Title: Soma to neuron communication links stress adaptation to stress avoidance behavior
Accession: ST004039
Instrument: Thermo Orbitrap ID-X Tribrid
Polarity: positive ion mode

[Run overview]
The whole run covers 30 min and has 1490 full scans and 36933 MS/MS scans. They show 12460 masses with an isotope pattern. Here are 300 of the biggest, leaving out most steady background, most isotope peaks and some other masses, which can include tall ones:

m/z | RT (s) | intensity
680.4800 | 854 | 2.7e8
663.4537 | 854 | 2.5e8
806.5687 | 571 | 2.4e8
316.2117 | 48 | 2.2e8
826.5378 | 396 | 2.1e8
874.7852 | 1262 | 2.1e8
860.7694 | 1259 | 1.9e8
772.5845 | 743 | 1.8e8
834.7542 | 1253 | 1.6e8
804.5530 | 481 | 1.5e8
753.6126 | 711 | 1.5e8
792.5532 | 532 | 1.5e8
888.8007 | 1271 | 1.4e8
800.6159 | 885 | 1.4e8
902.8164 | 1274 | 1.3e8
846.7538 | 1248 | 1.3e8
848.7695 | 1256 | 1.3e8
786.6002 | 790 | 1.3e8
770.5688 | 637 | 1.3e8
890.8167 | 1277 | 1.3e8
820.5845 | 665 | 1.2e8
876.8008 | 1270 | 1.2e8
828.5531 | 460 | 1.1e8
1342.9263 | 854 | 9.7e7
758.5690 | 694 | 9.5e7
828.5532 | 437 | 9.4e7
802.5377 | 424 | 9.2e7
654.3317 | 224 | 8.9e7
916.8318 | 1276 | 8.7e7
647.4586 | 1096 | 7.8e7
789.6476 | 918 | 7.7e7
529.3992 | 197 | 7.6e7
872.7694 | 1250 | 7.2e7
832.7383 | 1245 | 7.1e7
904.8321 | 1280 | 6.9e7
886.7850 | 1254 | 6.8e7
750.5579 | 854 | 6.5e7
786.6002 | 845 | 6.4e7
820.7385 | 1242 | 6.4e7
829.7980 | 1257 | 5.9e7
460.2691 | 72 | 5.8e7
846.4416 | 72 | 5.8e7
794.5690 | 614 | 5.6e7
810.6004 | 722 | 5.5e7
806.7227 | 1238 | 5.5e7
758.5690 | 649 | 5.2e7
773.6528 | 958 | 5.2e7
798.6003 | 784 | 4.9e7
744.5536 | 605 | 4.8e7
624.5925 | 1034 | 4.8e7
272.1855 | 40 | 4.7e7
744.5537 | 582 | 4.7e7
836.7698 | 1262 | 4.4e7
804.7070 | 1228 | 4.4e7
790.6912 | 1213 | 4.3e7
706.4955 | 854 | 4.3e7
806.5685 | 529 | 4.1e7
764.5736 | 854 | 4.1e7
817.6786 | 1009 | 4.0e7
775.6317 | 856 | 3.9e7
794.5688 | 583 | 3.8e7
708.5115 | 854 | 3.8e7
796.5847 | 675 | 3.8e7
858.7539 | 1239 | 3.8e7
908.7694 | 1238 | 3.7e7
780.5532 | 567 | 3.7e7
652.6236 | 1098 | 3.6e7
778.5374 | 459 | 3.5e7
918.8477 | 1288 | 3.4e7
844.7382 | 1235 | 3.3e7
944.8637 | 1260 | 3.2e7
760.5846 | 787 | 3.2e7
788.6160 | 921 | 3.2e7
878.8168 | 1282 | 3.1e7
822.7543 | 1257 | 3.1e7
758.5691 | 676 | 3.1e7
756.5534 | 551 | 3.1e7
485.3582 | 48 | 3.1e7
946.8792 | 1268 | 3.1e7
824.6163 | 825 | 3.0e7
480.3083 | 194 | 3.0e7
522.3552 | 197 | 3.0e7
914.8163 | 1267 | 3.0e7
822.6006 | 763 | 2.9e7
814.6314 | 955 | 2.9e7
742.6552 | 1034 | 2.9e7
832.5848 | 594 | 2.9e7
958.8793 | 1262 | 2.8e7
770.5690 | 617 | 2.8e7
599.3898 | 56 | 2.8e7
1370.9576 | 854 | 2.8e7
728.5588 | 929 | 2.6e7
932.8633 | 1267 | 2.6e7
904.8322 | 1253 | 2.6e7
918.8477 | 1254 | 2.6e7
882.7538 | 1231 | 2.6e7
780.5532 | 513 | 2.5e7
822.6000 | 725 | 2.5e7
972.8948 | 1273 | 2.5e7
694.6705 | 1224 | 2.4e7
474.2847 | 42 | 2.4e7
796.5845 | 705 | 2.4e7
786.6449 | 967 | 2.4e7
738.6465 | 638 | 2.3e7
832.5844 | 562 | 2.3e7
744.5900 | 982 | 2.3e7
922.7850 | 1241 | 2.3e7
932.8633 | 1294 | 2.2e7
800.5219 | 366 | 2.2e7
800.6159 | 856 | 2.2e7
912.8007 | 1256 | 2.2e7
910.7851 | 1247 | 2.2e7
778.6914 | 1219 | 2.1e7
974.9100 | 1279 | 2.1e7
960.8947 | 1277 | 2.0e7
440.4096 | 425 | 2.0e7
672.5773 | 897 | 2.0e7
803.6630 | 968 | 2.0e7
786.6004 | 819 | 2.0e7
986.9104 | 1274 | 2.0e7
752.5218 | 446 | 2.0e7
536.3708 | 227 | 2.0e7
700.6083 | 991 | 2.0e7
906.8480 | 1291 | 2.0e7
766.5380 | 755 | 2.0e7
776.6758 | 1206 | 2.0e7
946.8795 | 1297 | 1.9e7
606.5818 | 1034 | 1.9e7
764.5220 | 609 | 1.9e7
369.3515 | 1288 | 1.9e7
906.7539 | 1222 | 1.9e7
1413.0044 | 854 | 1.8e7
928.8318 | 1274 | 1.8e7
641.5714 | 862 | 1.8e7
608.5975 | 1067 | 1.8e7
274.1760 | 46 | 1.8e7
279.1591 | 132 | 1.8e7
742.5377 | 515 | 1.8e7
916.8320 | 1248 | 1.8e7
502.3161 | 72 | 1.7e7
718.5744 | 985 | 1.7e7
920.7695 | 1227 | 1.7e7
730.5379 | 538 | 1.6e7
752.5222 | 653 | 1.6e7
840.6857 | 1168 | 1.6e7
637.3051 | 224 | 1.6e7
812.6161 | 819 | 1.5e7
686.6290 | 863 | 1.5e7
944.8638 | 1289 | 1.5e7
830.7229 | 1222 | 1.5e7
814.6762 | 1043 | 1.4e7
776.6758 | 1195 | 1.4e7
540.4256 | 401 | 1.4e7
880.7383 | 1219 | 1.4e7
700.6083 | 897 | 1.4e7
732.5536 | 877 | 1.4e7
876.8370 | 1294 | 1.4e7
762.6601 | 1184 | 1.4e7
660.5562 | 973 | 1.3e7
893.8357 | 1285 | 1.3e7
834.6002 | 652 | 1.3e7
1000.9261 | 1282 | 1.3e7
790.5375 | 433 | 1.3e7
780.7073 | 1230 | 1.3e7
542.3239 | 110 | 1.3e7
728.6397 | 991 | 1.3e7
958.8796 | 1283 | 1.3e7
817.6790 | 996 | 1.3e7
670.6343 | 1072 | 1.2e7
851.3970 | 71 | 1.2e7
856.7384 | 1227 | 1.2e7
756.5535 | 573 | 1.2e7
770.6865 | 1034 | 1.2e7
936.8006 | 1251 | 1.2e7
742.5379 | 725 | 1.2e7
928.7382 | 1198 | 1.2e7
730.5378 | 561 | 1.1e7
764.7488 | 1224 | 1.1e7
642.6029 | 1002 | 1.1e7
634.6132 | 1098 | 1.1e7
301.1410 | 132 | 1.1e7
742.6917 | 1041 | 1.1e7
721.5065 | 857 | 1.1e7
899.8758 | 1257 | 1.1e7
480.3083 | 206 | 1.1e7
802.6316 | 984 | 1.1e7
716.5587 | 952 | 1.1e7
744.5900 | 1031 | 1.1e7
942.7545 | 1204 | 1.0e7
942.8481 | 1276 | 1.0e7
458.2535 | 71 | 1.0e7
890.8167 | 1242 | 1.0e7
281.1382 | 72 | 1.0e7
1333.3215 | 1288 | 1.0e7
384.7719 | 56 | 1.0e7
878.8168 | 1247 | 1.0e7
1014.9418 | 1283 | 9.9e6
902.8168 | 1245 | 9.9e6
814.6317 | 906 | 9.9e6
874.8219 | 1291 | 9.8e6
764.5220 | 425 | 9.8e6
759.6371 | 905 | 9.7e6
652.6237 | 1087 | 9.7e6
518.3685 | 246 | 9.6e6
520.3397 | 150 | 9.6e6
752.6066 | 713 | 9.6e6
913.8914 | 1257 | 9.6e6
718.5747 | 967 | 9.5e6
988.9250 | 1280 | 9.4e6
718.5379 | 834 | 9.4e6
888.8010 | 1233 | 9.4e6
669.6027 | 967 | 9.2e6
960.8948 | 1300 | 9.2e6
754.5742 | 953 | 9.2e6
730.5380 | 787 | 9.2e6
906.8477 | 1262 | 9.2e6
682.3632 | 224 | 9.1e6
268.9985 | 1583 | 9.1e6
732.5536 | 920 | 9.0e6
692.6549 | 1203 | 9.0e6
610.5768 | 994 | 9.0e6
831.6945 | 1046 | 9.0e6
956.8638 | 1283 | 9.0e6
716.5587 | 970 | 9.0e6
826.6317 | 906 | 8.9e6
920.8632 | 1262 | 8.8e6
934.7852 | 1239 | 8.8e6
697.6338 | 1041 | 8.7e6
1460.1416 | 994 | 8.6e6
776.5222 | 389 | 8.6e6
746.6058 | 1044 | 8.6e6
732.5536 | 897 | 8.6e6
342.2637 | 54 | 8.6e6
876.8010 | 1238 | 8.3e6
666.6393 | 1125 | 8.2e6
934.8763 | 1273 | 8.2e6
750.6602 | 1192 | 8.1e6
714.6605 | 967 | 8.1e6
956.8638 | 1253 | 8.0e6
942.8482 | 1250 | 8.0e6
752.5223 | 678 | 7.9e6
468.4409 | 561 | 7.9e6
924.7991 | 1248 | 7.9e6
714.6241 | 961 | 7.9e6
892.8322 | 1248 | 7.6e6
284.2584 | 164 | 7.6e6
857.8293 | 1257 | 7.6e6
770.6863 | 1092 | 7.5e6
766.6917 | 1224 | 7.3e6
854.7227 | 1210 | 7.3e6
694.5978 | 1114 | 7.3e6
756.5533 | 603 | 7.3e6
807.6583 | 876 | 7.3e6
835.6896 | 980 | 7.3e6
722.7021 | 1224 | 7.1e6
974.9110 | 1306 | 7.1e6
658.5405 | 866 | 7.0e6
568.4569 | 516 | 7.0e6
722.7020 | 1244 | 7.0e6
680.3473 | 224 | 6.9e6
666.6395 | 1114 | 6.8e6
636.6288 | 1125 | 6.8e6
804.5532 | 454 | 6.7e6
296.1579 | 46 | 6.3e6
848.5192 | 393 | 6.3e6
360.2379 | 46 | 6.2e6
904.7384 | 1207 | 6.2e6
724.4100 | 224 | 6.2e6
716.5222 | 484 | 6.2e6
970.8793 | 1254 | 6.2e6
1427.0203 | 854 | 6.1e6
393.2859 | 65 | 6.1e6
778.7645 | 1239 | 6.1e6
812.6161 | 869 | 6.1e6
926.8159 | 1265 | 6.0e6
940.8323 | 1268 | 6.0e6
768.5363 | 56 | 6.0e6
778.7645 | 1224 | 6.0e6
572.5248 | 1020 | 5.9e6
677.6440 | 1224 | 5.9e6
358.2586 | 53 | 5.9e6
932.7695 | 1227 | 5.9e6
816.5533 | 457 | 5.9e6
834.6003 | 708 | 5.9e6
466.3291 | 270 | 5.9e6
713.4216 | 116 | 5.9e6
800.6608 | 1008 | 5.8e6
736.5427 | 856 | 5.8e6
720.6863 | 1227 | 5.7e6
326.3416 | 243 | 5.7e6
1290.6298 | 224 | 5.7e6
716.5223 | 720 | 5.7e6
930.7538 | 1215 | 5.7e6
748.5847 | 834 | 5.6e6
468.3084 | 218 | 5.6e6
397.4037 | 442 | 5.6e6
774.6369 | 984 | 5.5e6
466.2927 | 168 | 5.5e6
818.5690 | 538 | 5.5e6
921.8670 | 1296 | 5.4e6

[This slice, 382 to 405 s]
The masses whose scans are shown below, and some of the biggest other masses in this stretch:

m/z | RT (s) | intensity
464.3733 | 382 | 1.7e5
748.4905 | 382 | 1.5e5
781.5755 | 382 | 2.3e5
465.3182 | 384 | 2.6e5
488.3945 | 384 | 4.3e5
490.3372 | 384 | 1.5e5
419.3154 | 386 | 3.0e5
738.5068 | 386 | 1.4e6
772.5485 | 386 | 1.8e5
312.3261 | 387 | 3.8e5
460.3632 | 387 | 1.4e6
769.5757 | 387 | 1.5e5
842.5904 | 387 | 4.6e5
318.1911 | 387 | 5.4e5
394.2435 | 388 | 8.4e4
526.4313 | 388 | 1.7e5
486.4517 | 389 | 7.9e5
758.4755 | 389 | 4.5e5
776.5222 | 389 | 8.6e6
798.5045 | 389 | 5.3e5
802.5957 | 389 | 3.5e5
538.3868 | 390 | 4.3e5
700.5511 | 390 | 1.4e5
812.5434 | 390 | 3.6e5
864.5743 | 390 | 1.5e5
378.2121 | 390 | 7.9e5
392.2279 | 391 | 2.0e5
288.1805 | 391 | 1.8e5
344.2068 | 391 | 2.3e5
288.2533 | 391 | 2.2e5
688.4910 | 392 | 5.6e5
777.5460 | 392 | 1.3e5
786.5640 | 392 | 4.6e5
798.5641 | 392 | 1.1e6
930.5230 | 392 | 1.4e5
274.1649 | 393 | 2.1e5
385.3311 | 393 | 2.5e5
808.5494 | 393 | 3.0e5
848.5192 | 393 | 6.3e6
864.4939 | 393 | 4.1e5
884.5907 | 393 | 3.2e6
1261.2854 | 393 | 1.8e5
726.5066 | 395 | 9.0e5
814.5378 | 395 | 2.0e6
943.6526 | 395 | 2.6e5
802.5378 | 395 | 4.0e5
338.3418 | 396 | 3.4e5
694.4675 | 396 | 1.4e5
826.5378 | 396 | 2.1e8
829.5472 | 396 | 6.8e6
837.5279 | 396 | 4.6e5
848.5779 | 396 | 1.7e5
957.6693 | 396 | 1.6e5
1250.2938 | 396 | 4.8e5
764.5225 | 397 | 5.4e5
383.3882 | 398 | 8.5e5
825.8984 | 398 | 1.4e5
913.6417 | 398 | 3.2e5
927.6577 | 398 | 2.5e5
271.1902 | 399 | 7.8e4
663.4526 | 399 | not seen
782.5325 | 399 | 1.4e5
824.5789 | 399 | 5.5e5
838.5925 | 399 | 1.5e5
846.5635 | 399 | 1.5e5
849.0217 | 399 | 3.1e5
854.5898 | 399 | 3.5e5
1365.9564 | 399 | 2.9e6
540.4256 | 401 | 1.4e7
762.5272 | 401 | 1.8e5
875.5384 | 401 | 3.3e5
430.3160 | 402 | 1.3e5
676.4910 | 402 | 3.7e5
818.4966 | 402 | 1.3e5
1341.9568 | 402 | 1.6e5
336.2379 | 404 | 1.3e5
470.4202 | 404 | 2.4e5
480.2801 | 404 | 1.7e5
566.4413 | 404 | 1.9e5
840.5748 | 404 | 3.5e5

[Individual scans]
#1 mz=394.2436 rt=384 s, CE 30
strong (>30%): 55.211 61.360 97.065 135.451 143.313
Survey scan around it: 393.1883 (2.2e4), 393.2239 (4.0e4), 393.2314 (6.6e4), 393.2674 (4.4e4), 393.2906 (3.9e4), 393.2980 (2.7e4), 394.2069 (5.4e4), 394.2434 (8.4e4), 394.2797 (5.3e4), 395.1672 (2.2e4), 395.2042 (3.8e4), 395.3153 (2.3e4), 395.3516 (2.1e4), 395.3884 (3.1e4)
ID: Best ion formula, uncertain: C18H36NO8+. Another ion of the same compound would help confirm this. Much of the strong signal is not assigned to this ion. The spectrum may be mixed.

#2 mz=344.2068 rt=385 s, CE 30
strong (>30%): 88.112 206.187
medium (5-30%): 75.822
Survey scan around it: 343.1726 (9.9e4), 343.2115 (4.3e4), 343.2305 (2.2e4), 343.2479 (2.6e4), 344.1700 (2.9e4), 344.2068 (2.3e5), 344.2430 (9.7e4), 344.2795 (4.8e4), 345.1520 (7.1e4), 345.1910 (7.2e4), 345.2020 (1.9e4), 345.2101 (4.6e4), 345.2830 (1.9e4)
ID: Best ion formula, uncertain: C17H30NO6+. Another ion of the same compound would help confirm this.
Annotated peaks: 88.112: C5H14N+

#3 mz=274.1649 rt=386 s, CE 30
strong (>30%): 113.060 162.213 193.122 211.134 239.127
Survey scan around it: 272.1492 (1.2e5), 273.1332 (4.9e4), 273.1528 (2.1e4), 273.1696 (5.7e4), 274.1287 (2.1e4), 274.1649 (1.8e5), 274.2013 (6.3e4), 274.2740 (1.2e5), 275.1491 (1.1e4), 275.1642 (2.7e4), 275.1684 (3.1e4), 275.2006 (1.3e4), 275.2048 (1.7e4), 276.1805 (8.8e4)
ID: Ion formula C13H24NO5+; adduct and structure open.
Annotated peaks: 239.127: C13H19O4+; 193.122: C12H17O2+; 113.060: C6H9O2+

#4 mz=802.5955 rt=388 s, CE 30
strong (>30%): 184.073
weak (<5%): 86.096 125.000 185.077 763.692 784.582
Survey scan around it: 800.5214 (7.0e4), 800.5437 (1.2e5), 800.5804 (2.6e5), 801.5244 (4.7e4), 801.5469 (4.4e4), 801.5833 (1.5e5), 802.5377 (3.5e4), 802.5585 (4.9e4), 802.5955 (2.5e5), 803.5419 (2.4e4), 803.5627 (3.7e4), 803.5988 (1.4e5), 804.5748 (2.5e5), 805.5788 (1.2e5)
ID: Lipid PC 36:2;O (C44H84NO9P, [M+H]+); chains and positions are not fixed.
Annotated peaks: 184.073: C5H15NO4P+

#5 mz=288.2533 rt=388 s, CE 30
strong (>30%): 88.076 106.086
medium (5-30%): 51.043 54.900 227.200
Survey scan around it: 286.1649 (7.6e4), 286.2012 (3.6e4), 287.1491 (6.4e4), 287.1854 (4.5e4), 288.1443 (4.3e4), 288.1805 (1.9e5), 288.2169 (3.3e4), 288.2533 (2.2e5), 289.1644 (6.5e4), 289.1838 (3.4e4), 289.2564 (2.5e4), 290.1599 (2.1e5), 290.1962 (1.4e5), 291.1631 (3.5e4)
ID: Lauryl diethanolamide, CCCCCCCCCCCC(=O)N(CCO)CCO or a close isomer (C16H33NO3, [M+H]+). Class: Fatty Acyls.
Possible structures for C16H33NO3 [M+H]+ (probability): Lauryl diethanolamide, CCCCCCCCCCCC(=O)N(CCO)CCO 16%; other 84%
Annotated peaks: 227.200: C14H27O2+; 106.086: C4H12NO2+; 88.076: C4H10NO+

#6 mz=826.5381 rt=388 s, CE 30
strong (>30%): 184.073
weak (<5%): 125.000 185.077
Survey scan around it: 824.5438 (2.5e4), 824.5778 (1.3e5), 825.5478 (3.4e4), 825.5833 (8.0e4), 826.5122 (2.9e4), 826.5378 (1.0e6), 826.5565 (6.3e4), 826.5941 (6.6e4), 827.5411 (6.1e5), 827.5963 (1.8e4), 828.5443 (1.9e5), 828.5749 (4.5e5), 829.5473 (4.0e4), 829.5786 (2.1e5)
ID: Lipid PC 40:10 (C48H76NO8P, [M+H]+); chains and positions are not fixed.
Annotated peaks: 184.073: C5H15NO4P+

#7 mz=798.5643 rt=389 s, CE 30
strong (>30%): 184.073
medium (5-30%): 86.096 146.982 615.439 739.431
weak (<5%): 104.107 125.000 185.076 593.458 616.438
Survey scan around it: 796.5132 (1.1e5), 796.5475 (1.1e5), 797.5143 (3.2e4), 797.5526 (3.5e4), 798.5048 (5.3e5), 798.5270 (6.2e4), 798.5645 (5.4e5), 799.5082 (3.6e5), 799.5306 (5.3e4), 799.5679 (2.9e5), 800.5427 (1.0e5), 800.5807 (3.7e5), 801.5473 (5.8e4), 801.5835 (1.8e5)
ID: Lipid PC 36:4;O (C44H80NO9P, [M+H]+); chains and positions are not fixed.
Annotated peaks: 615.439: C34H64O7P+; 184.073: C5H15NO4P+; 86.096: C5H12N+

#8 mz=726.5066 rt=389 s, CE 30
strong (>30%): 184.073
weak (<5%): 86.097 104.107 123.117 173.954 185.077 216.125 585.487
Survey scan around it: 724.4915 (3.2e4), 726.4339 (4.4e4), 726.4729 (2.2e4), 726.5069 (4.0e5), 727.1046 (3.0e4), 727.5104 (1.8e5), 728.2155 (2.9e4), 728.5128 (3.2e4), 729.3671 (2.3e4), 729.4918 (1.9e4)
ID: PC 32:4, C40H72NO8P, [M+H]+; phosphatidylcholine by its class-specific fragments.
Annotated peaks: 184.073: C5H15NO4P+

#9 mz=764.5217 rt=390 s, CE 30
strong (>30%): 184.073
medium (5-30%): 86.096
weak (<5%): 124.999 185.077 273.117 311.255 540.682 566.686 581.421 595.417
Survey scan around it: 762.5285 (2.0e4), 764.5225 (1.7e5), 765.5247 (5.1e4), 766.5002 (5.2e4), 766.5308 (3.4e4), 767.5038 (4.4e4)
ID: Ion formula C43H75NO8P+; adduct and structure open. Class: Glycerophospholipids.
Annotated peaks: 184.073: C5H15NO4P+; 86.096: C5H12N+

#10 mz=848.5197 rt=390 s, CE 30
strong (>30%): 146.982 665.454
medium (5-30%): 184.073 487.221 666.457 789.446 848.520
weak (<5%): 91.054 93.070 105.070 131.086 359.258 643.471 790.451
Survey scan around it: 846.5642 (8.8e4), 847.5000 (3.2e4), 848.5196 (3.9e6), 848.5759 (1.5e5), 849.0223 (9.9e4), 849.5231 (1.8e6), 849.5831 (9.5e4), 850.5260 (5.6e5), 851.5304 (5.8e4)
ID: Likely the lipid PC 40:10 (C48H76NO8P, [M+Na]+).
Annotated peaks: 848.520: C48H76NNaO8P+ precursor; 789.446: C45H67NaO8P+; 643.471: C43H63O4+; 487.221: C25H37NaO6P+; 146.982: C2H5NaO4P+

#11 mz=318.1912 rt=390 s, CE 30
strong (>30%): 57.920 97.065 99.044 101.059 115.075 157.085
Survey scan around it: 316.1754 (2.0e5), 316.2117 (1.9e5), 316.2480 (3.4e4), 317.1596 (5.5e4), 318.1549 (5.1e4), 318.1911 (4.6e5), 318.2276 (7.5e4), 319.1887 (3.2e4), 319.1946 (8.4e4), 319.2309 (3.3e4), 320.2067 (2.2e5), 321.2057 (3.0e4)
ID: Best ion formula, uncertain: C15H28NO6+.
Annotated peaks: 157.085: C8H13O3+; 115.075: C6H11O2+; 101.059: C5H9O2+; 99.044: C5H7O2+; 97.065: C6H9O+

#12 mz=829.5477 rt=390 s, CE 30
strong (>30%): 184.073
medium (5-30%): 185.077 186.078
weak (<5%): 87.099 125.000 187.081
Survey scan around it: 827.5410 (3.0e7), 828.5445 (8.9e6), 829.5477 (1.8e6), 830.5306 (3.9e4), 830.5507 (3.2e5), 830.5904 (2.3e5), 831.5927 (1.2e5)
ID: Best ion formula, uncertain: C47H78N2O8P+. Another ion of the same compound would help confirm this.
Annotated peaks: 186.078: C11H10N2O+•; 184.073: C5H15NO4P+

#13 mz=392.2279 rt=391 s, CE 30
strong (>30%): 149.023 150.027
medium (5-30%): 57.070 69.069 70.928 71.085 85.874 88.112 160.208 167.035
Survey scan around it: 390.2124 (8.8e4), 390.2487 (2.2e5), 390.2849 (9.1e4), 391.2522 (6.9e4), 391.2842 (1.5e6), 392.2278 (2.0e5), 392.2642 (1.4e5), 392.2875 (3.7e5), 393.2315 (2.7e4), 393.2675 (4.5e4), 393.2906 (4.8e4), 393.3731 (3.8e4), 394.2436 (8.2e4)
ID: Best ion formula, uncertain: C18H34NO8+. Another ion of the same compound would help confirm this. The spectrum may be mixed.
Annotated peaks: 167.035: C8H7O4+; 149.023: C8H5O3+; 88.112: C5H14N+; 71.085: C5H11+; 69.069: C5H9+; 57.070: C4H9+

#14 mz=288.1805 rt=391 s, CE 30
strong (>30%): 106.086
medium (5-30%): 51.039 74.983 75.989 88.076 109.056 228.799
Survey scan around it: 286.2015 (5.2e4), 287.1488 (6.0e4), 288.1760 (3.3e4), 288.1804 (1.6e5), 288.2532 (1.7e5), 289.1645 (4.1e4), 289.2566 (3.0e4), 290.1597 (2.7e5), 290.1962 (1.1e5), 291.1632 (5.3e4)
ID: Best ion formula, uncertain: C14H26NO5+. The spectrum may be mixed.
Annotated peaks: 106.086: C4H12NO2+; 88.076: C4H10NO+

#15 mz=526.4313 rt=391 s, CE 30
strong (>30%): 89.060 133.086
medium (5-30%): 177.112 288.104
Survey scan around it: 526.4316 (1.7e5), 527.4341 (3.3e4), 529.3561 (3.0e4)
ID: Likely formula C27H56O8 ([M+NH4]+, ion C27H60NO8+).

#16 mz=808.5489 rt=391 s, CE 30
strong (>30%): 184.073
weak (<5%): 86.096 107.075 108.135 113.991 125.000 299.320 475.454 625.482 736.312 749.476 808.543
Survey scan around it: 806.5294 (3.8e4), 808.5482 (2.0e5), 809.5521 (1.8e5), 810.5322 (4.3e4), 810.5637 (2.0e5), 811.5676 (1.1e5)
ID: Best ion formula, uncertain: C45H79NO9P+.
Annotated peaks: 808.543: C45H79NO9P+ precursor; 625.482: C40H65O5+; 184.073: C5H15NO4P+

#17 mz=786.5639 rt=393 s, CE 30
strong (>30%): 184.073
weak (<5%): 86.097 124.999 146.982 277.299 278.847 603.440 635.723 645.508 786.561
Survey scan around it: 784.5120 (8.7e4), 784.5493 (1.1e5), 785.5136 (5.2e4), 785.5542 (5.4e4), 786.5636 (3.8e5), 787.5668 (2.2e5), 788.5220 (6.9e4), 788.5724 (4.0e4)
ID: Best ion formula, uncertain: C43H81NO9P+.
Annotated peaks: 786.561: C43H81NO9P+ precursor; 184.073: C5H15NO4P+

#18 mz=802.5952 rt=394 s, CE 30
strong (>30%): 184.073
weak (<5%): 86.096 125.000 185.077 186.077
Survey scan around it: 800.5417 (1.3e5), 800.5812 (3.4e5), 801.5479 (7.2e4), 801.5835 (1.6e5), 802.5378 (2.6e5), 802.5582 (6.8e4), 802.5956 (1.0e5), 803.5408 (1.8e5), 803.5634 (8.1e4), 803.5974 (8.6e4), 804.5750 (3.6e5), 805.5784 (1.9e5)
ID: Lipid PC 36:2;O (C44H84NO9P, [M+H]+); chains and positions are not fixed.
Annotated peaks: 184.073: C5H15NO4P+

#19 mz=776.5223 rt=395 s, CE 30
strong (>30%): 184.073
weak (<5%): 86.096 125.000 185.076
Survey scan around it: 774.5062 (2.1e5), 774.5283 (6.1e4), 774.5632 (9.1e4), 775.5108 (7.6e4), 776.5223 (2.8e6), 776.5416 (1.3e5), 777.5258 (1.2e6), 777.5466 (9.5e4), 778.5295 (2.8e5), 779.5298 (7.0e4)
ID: Likely formula C44H74NO8P ([M+H]+, ion C44H75NO8P+). Class: Glycerophospholipids.
Annotated peaks: 184.073: C5H15NO4P+

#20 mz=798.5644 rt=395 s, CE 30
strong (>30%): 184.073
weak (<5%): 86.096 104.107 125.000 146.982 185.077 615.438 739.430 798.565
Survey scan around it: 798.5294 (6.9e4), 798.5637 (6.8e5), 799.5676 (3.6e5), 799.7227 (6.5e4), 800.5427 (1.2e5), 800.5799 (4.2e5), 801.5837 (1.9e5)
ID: Lipid PC 36:4;O (C44H80NO9P, [M+H]+); chains and positions are not fixed.
Annotated peaks: 798.565: C44H81NO9P+ precursor; 615.438: C34H64O7P+; 184.073: C5H15NO4P+

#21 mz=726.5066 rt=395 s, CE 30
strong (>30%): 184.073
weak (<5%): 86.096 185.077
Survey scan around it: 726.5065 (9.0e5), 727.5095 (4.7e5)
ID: Likely formula C40H72NO8P ([M+H]+, ion C40H73NO8P+). Class: Glycerophospholipids.
Annotated peaks: 184.073: C5H15NO4P+

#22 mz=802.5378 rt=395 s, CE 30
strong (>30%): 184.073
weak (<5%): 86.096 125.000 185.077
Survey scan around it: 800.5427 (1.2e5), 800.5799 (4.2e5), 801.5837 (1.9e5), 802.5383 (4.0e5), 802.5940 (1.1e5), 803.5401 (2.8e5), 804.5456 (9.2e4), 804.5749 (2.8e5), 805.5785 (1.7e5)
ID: Ion formula C46H77NO8P+; adduct and structure open. Class: Glycerophospholipids.
Annotated peaks: 184.073: C5H15NO4P+

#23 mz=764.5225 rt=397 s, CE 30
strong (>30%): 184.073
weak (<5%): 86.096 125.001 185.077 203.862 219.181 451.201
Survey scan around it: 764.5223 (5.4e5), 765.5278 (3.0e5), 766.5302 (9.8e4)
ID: Ion formula C43H75NO8P+; adduct and structure open. Class: Glycerophospholipids.
Annotated peaks: 184.073: C5H15NO4P+

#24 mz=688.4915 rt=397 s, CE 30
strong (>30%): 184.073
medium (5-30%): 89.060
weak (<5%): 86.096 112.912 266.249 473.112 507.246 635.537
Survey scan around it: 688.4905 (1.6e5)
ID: Ion formula C37H71NO8P+; adduct and structure open. Class: Glycerophospholipids.
Annotated peaks: 184.073: C5H15NO4P+

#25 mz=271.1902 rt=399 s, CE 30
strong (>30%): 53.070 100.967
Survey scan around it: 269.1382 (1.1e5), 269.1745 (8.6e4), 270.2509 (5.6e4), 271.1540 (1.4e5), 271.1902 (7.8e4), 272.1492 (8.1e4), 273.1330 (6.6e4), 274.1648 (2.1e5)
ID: Best ion formula, uncertain: C15H27O4+. Another ion of the same compound would help confirm this. Much of the strong signal is not assigned to this ion. The spectrum may be mixed.

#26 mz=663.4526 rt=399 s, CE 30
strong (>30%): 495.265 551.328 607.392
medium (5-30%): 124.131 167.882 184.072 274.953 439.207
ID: Likely Tris(2,4-di-tert-butylphenyl)phosphate, CC(C)(C)c1ccc(OP(=O)(Oc2ccc(C(C)(C)C)cc2C(C)(C)C)Oc2ccc(C(C)(C)C)cc2C(C)(C)C)c(C(C)(C)C)c1 (C42H63O4P, [M+H]+). Class: Organic phosphoric acids and derivatives.
Possible structures for C42H63O4P [M+H]+ (probability): Tris(2,4-di-tert-butylphenyl)phosphate, CC(C)(C)c1ccc(OP(=O)(Oc2ccc(C(C)(C)C)cc2C(C)(C)C)Oc2ccc(C(C)(C)C)cc2C(C)(C)C)c(C(C)(C)C)c1 77%; tris(3,5-ditert-butylphenyl) phosphate, CC(C)(C)c1cc(OP(=O)(Oc2cc(C(C)(C)C)cc(C(C)(C)C)c2)Oc2cc(C(C)(C)C)cc(C(C)(C)C)c2)cc(C(C)(C)C)c1 4%; other 19%
Annotated peaks: 607.392: C38H56O4P+; 551.328: C34H48O4P+; 495.265: C30H40O4P+

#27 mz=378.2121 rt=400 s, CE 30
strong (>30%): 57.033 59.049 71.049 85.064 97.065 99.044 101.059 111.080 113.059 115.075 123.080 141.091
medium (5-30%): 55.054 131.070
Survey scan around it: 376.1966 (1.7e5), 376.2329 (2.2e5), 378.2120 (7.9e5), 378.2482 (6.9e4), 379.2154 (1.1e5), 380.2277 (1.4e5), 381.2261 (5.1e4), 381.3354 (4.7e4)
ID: Ion formula C17H32NO8+; adduct and structure open.
Annotated peaks: 141.091: C8H13O2+; 131.070: C6H11O3+; 123.080: C8H11O+; 115.075: C6H11O2+; 113.059: C6H9O2+; 111.080: C7H11O+; 101.059: C5H9O2+; 99.044: C5H7O2+; 97.065: C6H9O+; 85.064: C5H9O+; 71.049: C4H7O+; 59.049: C3H7O+; 57.033: C3H5O+; 55.054: C4H7+

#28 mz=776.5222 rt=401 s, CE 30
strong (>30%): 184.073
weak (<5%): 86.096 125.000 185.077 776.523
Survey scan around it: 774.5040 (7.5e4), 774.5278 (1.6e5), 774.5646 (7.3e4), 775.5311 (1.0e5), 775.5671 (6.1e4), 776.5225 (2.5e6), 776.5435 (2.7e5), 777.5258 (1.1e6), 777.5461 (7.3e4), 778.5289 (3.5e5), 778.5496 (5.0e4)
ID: Likely formula C44H74NO8P ([M+H]+, ion C44H75NO8P+). Class: Glycerophospholipids.
Annotated peaks: 776.523: C44H75NO8P+ precursor; 184.073: C5H15NO4P+

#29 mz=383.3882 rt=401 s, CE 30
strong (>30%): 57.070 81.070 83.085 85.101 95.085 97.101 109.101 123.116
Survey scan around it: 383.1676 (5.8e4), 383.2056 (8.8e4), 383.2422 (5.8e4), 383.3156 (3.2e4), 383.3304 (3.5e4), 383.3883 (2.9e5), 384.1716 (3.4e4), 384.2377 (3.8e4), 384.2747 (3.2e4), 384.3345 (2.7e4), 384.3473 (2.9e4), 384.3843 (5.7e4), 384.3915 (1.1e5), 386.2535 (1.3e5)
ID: Likely formula C25H50O2 ([M+H]+, ion C25H51O2+).
Annotated peaks: 123.116: C9H15+; 109.101: C8H13+; 97.101: C7H13+; 95.085: C7H11+; 85.101: C6H13+; 83.085: C6H11+; 81.070: C6H9+; 57.070: C4H9+

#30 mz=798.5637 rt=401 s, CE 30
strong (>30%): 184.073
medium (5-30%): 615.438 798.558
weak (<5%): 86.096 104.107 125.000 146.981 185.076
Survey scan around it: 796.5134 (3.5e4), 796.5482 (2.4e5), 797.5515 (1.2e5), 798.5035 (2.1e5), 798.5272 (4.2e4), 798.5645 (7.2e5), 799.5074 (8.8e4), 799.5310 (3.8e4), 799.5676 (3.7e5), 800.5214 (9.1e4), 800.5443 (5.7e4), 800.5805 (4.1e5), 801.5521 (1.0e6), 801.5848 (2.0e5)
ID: Lipid PC 36:4;O (C44H80NO9P, [M+H]+); chains and positions are not fixed.
Annotated peaks: 798.558: C44H81NO9P+ precursor; 615.438: C34H64O7P+; 184.073: C5H15NO4P+

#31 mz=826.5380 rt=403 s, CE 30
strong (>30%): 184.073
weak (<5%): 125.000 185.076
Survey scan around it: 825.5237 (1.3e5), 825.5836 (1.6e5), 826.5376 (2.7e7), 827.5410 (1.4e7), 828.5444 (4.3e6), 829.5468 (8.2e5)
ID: This mass peaks at the same time as that of scan 10, and the two masses fit one molecule, C48H76NO8P, as [M+Na]+ there and [M+H]+ here. Lipid PC 40:10 (C48H76NO8P, [M+H]+); chains and positions are not fixed.
Annotated peaks: 184.073: C5H15NO4P+

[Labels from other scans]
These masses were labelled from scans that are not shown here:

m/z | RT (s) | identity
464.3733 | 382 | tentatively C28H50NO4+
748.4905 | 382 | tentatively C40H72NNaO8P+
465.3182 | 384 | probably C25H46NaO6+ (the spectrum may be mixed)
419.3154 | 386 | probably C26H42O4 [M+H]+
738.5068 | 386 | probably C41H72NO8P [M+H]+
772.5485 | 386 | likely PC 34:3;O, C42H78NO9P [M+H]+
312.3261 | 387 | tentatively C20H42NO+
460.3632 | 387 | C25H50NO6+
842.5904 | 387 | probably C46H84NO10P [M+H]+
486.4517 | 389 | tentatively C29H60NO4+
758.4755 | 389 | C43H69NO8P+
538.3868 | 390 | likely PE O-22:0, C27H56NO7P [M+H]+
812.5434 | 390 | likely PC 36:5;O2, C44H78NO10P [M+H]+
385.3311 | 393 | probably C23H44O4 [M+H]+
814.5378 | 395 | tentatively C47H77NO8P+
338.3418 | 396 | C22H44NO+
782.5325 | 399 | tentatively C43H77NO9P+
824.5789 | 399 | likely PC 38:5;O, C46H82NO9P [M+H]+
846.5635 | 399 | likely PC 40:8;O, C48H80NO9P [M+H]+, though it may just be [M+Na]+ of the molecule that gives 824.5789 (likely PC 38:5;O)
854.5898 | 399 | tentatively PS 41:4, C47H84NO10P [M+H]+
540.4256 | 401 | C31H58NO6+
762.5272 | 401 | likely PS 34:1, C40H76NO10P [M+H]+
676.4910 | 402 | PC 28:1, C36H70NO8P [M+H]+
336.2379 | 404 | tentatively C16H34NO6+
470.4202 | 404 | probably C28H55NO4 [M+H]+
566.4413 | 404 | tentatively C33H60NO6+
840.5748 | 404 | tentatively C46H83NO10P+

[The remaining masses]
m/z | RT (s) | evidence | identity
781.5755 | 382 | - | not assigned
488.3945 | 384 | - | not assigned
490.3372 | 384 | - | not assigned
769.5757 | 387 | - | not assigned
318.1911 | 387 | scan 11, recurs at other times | tentatively C15H28NO6+ (perhaps background, or a peak's tail)
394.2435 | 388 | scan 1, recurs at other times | tentatively C18H36NO8+ (the spectrum may be mixed) (perhaps background, or a peak's tail)
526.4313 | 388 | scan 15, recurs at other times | probably C27H56O8 [M+NH4]+ (perhaps background, or a peak's tail)
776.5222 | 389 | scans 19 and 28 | probably C44H74NO8P [M+H]+
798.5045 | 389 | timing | probably [M+Na]+ of the molecule that gives 776.5222 (C44H74NO8P)
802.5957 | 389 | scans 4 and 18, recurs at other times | PC 36:2;O, C44H84NO9P [M+H]+ (perhaps background, or a peak's tail)
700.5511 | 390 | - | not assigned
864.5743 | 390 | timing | probably [M+Na]+ of the molecule that gives 842.5904 (C46H84NO10P)
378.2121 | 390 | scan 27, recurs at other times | C17H32NO8+ (perhaps background, or a peak's tail)
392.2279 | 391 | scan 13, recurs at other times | tentatively C18H34NO8+ (the spectrum may be mixed) (perhaps background, or a peak's tail)
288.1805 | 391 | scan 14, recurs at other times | tentatively C14H26NO5+ (the spectrum may be mixed) (perhaps background, or a peak's tail)
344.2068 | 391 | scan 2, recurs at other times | tentatively C17H30NO6+ (perhaps background, or a peak's tail)
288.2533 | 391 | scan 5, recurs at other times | Lauryl diethanolamide or an isomer, C16H33NO3 [M+H]+, usually a lab contaminant (perhaps background, or a peak's tail)
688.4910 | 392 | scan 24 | C37H71NO8P+
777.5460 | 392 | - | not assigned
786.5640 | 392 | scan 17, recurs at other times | tentatively C43H81NO9P+ (perhaps background, or a peak's tail)
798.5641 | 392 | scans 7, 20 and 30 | PC 36:4;O, C44H80NO9P [M+H]+
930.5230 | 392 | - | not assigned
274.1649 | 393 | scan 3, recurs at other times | C13H24NO5+ (perhaps background, or a peak's tail)
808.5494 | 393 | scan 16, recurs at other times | tentatively C45H79NO9P+ (perhaps background, or a peak's tail)
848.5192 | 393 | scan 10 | likely PC 40:10, C48H76NO8P [M+Na]+
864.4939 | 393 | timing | probably [M+K]+ of the molecule that gives 848.5192 (likely PC 40:10)
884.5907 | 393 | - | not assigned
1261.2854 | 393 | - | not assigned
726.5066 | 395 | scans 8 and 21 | PC 32:4, C40H72NO8P [M+H]+
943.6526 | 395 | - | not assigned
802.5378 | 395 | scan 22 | C46H77NO8P+
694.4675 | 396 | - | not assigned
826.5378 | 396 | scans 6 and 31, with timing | probably [M+H]+ of the molecule that gives 848.5192 (likely PC 40:10)
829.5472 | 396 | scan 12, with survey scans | probably an isotope peak of 826.5378, and not the ion that its scan alone suggests
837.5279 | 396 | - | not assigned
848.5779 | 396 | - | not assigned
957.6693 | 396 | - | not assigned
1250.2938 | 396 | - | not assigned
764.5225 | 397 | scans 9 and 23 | C43H75NO8P+
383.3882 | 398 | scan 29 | probably C25H50O2 [M+H]+
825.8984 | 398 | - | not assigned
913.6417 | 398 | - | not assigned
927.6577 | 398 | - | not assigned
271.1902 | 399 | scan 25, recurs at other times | tentatively C15H27O4+ (the spectrum may be mixed) (perhaps background, or a peak's tail)
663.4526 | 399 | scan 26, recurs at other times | likely Tris(2,4-di-tert-butylphenyl)phosphate, C42H63O4P [M+H]+, usually a lab contaminant (not in the survey scan, so doubtful) (perhaps background, or a peak's tail)
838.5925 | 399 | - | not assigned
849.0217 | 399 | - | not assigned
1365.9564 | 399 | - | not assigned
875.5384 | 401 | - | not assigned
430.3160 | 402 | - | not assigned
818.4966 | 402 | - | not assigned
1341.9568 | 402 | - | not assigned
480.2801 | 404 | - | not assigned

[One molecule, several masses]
- At 387 s, 2 masses probably come from one molecule, C46H84NO10P: 842.5904 [M+H]+ and 864.5743 [M+Na]+.
- At 389 s, 2 masses probably come from one molecule, C44H74NO8P: 776.5222 [M+H]+ and 798.5045 [M+Na]+.
- At 393 s, 3 masses probably come from one molecule, likely PC 40:10 (C48H76NO8P): 848.5192 [M+Na]+, 826.5378 [M+H]+ and 864.4939 [M+K]+.